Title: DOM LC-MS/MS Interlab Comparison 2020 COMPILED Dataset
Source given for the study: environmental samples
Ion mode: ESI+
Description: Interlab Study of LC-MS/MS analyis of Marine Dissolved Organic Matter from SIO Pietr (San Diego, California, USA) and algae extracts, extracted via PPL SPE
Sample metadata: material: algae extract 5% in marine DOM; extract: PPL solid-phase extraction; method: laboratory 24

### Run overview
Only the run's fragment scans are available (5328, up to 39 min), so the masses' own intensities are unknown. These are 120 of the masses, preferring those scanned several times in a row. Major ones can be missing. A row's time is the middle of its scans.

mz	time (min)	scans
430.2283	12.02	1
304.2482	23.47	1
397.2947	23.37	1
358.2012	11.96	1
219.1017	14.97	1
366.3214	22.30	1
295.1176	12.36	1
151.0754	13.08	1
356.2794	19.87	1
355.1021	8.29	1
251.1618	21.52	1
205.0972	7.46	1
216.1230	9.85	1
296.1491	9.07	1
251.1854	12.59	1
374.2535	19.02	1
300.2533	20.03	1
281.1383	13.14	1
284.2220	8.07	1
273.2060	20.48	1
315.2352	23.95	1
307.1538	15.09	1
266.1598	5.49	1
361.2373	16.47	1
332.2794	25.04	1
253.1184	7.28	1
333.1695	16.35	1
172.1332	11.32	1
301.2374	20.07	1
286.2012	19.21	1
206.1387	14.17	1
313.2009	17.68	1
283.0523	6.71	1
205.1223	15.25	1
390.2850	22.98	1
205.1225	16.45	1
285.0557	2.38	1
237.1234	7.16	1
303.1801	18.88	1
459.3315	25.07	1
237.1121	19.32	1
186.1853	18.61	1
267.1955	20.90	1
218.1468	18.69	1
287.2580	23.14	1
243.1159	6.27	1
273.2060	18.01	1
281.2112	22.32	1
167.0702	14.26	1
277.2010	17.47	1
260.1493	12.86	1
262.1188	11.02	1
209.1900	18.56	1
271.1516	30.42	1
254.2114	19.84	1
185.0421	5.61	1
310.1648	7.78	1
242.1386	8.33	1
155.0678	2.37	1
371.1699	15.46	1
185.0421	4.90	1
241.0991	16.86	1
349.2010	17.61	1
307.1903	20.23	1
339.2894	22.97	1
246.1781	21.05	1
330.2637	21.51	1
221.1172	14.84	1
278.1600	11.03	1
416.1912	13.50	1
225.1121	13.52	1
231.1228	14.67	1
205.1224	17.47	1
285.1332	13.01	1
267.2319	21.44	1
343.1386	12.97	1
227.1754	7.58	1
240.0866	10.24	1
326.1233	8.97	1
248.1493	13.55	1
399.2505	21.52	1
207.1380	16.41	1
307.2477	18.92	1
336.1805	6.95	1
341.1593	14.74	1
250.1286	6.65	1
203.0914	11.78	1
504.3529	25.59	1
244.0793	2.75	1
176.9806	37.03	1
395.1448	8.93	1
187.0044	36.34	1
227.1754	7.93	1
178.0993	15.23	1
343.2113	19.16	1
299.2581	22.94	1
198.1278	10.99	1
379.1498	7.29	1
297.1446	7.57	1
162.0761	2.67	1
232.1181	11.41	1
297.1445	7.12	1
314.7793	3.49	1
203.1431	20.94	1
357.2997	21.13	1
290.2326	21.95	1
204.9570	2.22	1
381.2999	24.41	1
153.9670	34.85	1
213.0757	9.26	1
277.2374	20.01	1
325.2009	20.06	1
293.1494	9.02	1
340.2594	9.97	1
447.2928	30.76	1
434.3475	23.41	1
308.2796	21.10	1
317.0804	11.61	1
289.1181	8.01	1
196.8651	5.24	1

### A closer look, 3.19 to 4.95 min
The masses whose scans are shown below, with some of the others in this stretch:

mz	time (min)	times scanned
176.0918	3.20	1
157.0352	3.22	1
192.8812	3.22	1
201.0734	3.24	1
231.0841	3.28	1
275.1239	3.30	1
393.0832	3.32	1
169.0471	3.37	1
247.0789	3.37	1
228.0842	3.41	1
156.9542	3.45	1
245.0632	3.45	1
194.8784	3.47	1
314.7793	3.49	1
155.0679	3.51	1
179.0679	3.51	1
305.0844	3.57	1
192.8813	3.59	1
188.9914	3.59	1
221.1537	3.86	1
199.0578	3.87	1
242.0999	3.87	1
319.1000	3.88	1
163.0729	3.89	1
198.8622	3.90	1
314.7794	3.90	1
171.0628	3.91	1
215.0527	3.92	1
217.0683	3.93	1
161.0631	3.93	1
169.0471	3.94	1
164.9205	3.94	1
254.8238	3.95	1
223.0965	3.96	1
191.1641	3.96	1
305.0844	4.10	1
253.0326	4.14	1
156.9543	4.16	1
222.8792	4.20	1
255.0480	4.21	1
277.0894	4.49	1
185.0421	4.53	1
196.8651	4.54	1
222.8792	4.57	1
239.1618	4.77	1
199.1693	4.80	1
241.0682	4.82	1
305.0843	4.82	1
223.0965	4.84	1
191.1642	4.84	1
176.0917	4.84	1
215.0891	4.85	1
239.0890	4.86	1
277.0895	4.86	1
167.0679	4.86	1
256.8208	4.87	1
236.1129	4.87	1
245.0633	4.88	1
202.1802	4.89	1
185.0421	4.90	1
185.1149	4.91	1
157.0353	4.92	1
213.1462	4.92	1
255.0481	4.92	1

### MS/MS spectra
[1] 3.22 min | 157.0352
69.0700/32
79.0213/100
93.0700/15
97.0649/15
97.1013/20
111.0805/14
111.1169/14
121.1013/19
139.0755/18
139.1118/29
Ion formula probably C4H13O2S2+. Much of the strong signal is not assigned to this ion.

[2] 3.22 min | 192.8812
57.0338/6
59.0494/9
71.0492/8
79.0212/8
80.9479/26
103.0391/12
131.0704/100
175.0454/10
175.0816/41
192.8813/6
Formula: undetermined. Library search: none.

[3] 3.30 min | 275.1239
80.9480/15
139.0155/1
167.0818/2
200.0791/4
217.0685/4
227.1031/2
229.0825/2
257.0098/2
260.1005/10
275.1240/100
Likely formula C11H18N2O6 ([M+H]+, ion C11H19N2O6+).

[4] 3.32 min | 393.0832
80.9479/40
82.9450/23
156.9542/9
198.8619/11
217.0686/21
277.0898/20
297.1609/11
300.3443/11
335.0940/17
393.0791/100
Reads as metal adduct ion. (p = 0.55)

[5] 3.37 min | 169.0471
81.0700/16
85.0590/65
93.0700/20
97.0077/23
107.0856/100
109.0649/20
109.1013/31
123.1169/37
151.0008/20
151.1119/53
Ion formula probably C6H10NaO4+. Much of the strong signal is not assigned to this ion.

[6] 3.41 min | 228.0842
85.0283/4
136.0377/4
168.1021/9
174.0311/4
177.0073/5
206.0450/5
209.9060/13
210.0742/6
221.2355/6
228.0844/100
Mass differences fit H2O to 210.0742. By mass alone: 85.0283 C4H5O2+. Formula: undetermined. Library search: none.

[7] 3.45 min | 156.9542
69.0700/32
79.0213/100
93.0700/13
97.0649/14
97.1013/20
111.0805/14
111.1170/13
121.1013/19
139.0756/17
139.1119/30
Formula: undetermined. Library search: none.

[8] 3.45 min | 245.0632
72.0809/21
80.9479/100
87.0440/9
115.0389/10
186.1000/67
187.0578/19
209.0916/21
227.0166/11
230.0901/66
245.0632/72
By mass alone: 115.0389 C5H7O3+, 87.0440 C4H7O2+. Formula: undetermined. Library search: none.

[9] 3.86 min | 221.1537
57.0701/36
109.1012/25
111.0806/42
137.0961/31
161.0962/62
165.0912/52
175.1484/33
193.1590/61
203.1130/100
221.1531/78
Likely formula C14H20O2 ([M+H]+, ion C14H21O2+). (p = 0.78).
Peak formulas, by exact mass:
m/z 221.1531 C14H21O2+ precursor
m/z 193.1590 C13H21O+ (CO lost)
m/z 175.1484 C13H19+ (CH2O2 lost)
m/z 165.0912 C10H13O2+ (C4H8 lost)
m/z 161.0962 C11H13O+ (C3H8O lost)
m/z 137.0961 C9H13O+ (C5H8O lost)
m/z 111.0806 C7H11O+
m/z 109.1012 C8H13+
m/z 57.0701 C4H9+
Structure candidates for C14H20O2 [M+H]+, most likely first:
2,6-Di-tert-butyl-1,4-benzoquinone, CC(C)(C)C1=CC(=O)C=C(C(C)(C)C)C1=O (0.06)
3,5-Di-tert-butyl-o-benzoquinone, CC(C)(C)C1=CC(=O)C(=O)C(C(C)(C)C)=C1 (0.06)
something else (0.88)

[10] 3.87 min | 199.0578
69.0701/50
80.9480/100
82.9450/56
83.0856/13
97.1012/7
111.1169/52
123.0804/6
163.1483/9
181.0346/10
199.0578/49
Ion formula probably C7H12NaO5+. Much of the strong signal is not assigned to this ion.

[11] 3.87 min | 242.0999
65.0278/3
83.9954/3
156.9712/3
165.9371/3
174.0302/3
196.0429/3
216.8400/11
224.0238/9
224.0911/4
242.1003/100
The ion is C9H17NNaO5+. Another ion of the same compound would help confirm this.

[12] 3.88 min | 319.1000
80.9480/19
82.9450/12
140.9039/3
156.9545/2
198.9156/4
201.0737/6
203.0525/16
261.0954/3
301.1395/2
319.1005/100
Likely formula C11H20O9 ([M+Na]+, ion C11H20NaO9+).

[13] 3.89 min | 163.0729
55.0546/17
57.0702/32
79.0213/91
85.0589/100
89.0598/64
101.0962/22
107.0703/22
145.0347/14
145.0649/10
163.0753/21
Likely formula C10H10O2 ([M+H]+, ion C10H11O2+). Much of the strong signal is not assigned to this ion.

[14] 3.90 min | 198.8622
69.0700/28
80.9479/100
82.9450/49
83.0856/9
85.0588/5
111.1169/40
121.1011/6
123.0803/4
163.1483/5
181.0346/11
Formula: undetermined. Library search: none.

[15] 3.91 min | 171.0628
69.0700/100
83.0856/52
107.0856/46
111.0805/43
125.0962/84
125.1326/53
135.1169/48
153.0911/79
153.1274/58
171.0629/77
Likely formula C6H12O4 ([M+Na]+, ion C6H12NaO4+). Much of the strong signal is not assigned to this ion.

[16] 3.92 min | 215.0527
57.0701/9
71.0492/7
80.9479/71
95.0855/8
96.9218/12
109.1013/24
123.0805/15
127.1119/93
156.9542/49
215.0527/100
Ion formula probably C7H12NaO6+.

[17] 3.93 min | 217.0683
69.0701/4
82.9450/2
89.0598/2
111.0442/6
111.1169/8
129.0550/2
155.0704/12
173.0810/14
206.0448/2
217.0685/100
Ion formula probably C7H14NaO6+. Another ion of the same compound would help confirm this.

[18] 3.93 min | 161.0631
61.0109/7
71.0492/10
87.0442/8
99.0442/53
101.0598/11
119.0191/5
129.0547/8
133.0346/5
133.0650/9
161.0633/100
Ion formula probably C7H13O2S+. This spectrum alone may not be enough to confirm it. (p = 0.70).
Peak formulas, by exact mass:
m/z 161.0633 C7H13O2S+ precursor
m/z 101.0598 C5H9O2+ (C2H4S lost)
m/z 99.0442 C5H7O2+ (C2H6S lost)
m/z 87.0442 C4H7O2+ (C3H6S lost)
m/z 71.0492 C4H7O+ (C3H6OS lost)
m/z 61.0109 C2H5S+

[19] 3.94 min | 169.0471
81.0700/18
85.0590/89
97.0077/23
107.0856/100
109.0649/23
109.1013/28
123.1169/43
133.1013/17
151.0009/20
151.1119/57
Ion formula probably C6H10NaO4+. Much of the strong signal is not assigned to this ion.

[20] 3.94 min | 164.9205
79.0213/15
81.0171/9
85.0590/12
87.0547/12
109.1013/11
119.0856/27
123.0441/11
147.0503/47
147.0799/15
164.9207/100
Formula: undetermined. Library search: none.

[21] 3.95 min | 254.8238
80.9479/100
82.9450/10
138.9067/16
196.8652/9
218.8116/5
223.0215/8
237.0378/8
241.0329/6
Likely salt cluster ion: Cl4Na5+. (p = 0.97)

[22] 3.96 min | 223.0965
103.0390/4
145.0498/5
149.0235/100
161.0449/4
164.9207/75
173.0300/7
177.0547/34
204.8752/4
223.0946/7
Likely Diethyl phthalate, CCOC(=O)c1ccccc1C(=O)OCC (C12H14O4, [M+H]+). (p = 0.78).
Peak formulas, by exact mass:
m/z 223.0946 C12H15O4+ precursor
m/z 177.0547 C10H9O3+ (C2H6O lost)
m/z 149.0235 C8H5O3+ (C4H10O lost)
m/z 145.0498 C6H9O4+ (C6H6 lost)
m/z 103.0390 C4H7O3+
Structure candidates for C12H14O4 [M+H]+, most likely first:
Diethyl phthalate, CCOC(=O)c1ccccc1C(=O)OCC (0.78)
something else (0.22)

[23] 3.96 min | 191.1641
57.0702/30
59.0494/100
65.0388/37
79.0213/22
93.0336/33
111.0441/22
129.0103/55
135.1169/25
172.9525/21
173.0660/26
Likely formula C10H22O3 ([M+H]+, ion C10H23O3+).

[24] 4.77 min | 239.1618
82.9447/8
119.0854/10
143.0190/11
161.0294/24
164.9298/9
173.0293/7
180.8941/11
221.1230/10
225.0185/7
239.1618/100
Ion formula probably C12H24NaO3+. Another ion of the same compound would help confirm this.

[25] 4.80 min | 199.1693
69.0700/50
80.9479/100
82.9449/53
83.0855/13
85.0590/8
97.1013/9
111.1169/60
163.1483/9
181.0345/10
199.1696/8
The ion is C12H23O2+.

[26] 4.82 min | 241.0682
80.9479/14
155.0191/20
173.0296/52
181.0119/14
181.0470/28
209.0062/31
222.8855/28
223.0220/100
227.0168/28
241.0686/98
The ion is C9H14NaO6+.

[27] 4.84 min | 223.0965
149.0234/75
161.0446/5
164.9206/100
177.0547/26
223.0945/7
The ion is C12H15O4+. (p = 0.99).
Peak formulas, by exact mass:
m/z 223.0945 C12H15O4+ precursor
m/z 177.0547 C10H9O3+ (C2H6O lost)
m/z 149.0234 C8H5O3+ (C4H10O lost)

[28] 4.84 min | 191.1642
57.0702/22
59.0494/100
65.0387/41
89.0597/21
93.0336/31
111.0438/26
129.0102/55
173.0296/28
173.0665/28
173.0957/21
Likely formula C10H22O3 ([M+H]+, ion C10H23O3+).

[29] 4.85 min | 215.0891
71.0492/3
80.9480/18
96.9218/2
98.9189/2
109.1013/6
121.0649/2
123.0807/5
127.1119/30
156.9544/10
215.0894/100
Ion formula probably C8H16NaO5+. This spectrum alone may not be enough to confirm it. (p = 0.74).
Peak formulas, by exact mass:
m/z 215.0894 C8H16NaO5+ precursor
m/z 123.0807 C8H11O+
m/z 121.0649 C8H9O+
m/z 71.0492 C4H7O+

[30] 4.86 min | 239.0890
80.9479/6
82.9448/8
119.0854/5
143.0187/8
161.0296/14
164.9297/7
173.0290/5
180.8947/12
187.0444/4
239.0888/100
Ion formula probably C10H16NaO5+. Another ion of the same compound would help confirm this.

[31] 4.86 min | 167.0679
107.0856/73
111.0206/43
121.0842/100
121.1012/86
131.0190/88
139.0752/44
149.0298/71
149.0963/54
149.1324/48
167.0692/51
Ion formula probably C7H12NaO3+. Another ion of the same compound would help confirm this.

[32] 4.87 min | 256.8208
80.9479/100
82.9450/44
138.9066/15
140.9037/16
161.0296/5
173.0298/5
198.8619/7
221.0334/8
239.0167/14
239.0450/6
Reads as inorganic or metal-containing ion. (p = 0.80)

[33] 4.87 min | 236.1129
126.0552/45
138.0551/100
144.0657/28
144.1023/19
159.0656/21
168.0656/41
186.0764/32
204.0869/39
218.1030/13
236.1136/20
Likely formula C9H17NO6 ([M+H]+, ion C9H18NO6+). (p = 0.94). Likely class: Organooxygen compounds.
Peak formulas, by exact mass:
m/z 236.1136 C9H18NO6+ precursor
m/z 218.1030 C9H16NO5+ (H2O lost)
m/z 204.0869 C8H14NO5+ (CH4O lost)
m/z 186.0764 C8H12NO4+
m/z 168.0656 C8H10NO3+
m/z 159.0656 C7H11O4+ (C2H7NO2 lost)
m/z 144.1023 C7H14NO2+ (C2H4O4 lost)
m/z 144.0657 C6H10NO3+ (C3H8O3 lost)
m/z 138.0551 C7H8NO2+
m/z 126.0552 C6H8NO2+
Structure candidates for C9H17NO6 [M+H]+, most likely first:
COC1C(O)C(CO)OC(O)C1NC(C)=O (0.13)
Methyl 2-acetamido-2-deoxy-glucopyranoside, COC1OC(CO)C(O)C(O)C1NC(C)=O (0.10)
something else (0.77)

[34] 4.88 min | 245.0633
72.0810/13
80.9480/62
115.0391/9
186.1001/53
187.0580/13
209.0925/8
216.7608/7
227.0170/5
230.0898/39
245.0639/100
By mass alone: 115.0391 C5H7O3+. Formula: undetermined. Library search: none.

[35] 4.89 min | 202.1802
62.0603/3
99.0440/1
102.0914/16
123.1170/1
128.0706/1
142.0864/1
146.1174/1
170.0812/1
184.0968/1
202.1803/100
Likely 4-Hydroxy-1-(2-hydroxyethyl)-2,2,6,6-tetramethylpiperidine, CC1(C)CC(O)CC(C)(C)N1CCO (C11H23NO2, [M+H]+). (p = 0.75). Likely class: Piperidines.
Peak formulas, by exact mass:
m/z 202.1803 C11H24NO2+ precursor
m/z 146.1174 C7H16NO2+ (C4H8 lost)
m/z 123.1170 C9H15+
m/z 102.0914 C5H12NO+
m/z 99.0440 C5H7O2+
m/z 62.0603 C2H8NO+
Structure candidates for C11H23NO2 [M+H]+, most likely first:
4-Hydroxy-1-(2-hydroxyethyl)-2,2,6,6-tetramethylpiperidine, CC1(C)CC(O)CC(C)(C)N1CCO (0.75)
1-(2-hydroxyethyl)-2,2,5,6-tetramethylpiperidin-4-ol, CC1C(O)CC(C)(C)N(CCO)C1C (0.04)
1-(2-hydroxyethyl)-2,2,5,5-tetramethylpiperidin-4-ol, CC1(C)CN(CCO)C(C)(C)CC1O (0.04)
something else (0.17)

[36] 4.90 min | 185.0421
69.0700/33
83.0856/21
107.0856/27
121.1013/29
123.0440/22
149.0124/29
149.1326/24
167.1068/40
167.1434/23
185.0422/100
The ion is C6H10NaO5+.

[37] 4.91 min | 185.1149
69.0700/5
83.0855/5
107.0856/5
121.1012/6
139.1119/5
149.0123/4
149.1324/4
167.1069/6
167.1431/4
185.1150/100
Ion formula probably C8H18NaO3+. This scan alone may not settle the call.

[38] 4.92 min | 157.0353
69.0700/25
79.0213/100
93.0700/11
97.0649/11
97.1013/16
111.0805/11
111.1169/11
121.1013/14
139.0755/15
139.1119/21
Ion formula probably C4H13O2S2+. Much of the strong signal is not assigned to this ion.

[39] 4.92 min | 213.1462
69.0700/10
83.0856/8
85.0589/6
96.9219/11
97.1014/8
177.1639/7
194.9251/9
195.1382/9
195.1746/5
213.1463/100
Formula: undetermined. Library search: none.

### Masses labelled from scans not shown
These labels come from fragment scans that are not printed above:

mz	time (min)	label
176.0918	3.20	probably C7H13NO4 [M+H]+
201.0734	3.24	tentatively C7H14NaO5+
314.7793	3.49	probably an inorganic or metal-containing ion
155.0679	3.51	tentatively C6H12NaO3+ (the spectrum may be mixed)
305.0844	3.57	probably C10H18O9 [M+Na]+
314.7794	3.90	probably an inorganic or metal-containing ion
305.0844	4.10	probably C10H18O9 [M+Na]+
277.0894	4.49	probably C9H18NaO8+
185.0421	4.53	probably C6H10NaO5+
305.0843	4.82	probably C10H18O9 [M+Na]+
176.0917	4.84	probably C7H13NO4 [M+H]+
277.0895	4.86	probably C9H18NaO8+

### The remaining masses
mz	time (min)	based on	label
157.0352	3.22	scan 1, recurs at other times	tentatively C4H13O2S2+ (the spectrum may be mixed) (perhaps background, or a peak's tail)
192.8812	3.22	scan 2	no label
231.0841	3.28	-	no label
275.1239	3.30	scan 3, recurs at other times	probably C11H18N2O6 [M+H]+ (perhaps background, or a peak's tail)
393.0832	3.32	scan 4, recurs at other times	probably a metal adduct ion (perhaps background, or a peak's tail)
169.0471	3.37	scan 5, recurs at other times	tentatively C6H10NaO4+ (the spectrum may be mixed) (perhaps background, or a peak's tail)
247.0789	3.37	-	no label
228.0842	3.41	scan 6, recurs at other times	no label (perhaps background, or a peak's tail)
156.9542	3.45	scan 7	no label
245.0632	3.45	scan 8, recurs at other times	no label (perhaps background, or a peak's tail)
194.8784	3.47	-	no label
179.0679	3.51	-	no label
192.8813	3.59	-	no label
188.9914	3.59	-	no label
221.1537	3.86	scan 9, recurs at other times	probably C14H20O2 [M+H]+ (perhaps background, or a peak's tail)
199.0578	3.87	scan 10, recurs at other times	tentatively C7H12NaO5+ (the spectrum may be mixed) (perhaps background, or a peak's tail)
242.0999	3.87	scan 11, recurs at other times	probably C9H17NNaO5+ (perhaps background, or a peak's tail)
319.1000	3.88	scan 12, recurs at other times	probably C11H20O9 [M+Na]+ (perhaps background, or a peak's tail)
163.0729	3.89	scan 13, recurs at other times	probably C10H10O2 [M+H]+ (the spectrum may be mixed) (perhaps background, or a peak's tail)
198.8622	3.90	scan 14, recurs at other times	no label (perhaps background, or a peak's tail)
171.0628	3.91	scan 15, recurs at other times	probably C6H12O4 [M+Na]+ (the spectrum may be mixed) (perhaps background, or a peak's tail)
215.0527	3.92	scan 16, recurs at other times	tentatively C7H12NaO6+ (perhaps background, or a peak's tail)
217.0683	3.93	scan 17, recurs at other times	tentatively C7H14NaO6+ (perhaps background, or a peak's tail)
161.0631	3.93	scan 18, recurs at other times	tentatively C7H13O2S+ (perhaps background, or a peak's tail)
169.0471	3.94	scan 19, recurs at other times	tentatively C6H10NaO4+ (the spectrum may be mixed) (perhaps background, or a peak's tail)
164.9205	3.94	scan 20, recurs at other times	no label (perhaps background, or a peak's tail)
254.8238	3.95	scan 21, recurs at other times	probably a salt cluster ion (perhaps background, or a peak's tail)
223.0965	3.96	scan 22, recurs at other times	likely Diethyl phthalate, C12H14O4 [M+H]+, usually a lab contaminant (perhaps background, or a peak's tail)
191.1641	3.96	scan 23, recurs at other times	probably C10H22O3 [M+H]+ (perhaps background, or a peak's tail)
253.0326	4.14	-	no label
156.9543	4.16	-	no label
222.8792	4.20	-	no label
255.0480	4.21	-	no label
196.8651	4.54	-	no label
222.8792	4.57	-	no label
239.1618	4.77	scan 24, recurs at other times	tentatively C12H24NaO3+ (perhaps background, or a peak's tail)
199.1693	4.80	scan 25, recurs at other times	probably C12H23O2+ (perhaps background, or a peak's tail)
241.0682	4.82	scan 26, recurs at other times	probably C9H14NaO6+ (perhaps background, or a peak's tail)
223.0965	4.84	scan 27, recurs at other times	C12H15O4+ (perhaps background, or a peak's tail)
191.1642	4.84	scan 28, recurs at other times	probably C10H22O3 [M+H]+ (perhaps background, or a peak's tail)
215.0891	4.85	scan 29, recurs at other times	tentatively C8H16NaO5+ (perhaps background, or a peak's tail)
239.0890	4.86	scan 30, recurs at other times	tentatively C10H16NaO5+ (perhaps background, or a peak's tail)
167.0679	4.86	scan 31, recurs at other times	tentatively C7H12NaO3+ (perhaps background, or a peak's tail)
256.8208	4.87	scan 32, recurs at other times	probably an inorganic or metal-containing ion (perhaps background, or a peak's tail)
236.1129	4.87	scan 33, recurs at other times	probably C9H17NO6 [M+H]+ (perhaps background, or a peak's tail)
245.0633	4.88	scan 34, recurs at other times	no label (perhaps background, or a peak's tail)
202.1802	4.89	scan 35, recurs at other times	likely 4-Hydroxy-1-(2-hydroxyethyl)-2,2,6,6-tetramethylpiperidine, C11H23NO2 [M+H]+, usually a lab contaminant (perhaps background, or a peak's tail)
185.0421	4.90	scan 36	probably C6H10NaO5+
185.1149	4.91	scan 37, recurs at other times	tentatively C8H18NaO3+ (perhaps background, or a peak's tail)
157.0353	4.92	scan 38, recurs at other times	tentatively C4H13O2S2+ (the spectrum may be mixed) (perhaps background, or a peak's tail)
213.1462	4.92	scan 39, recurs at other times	no label (perhaps background, or a peak's tail)
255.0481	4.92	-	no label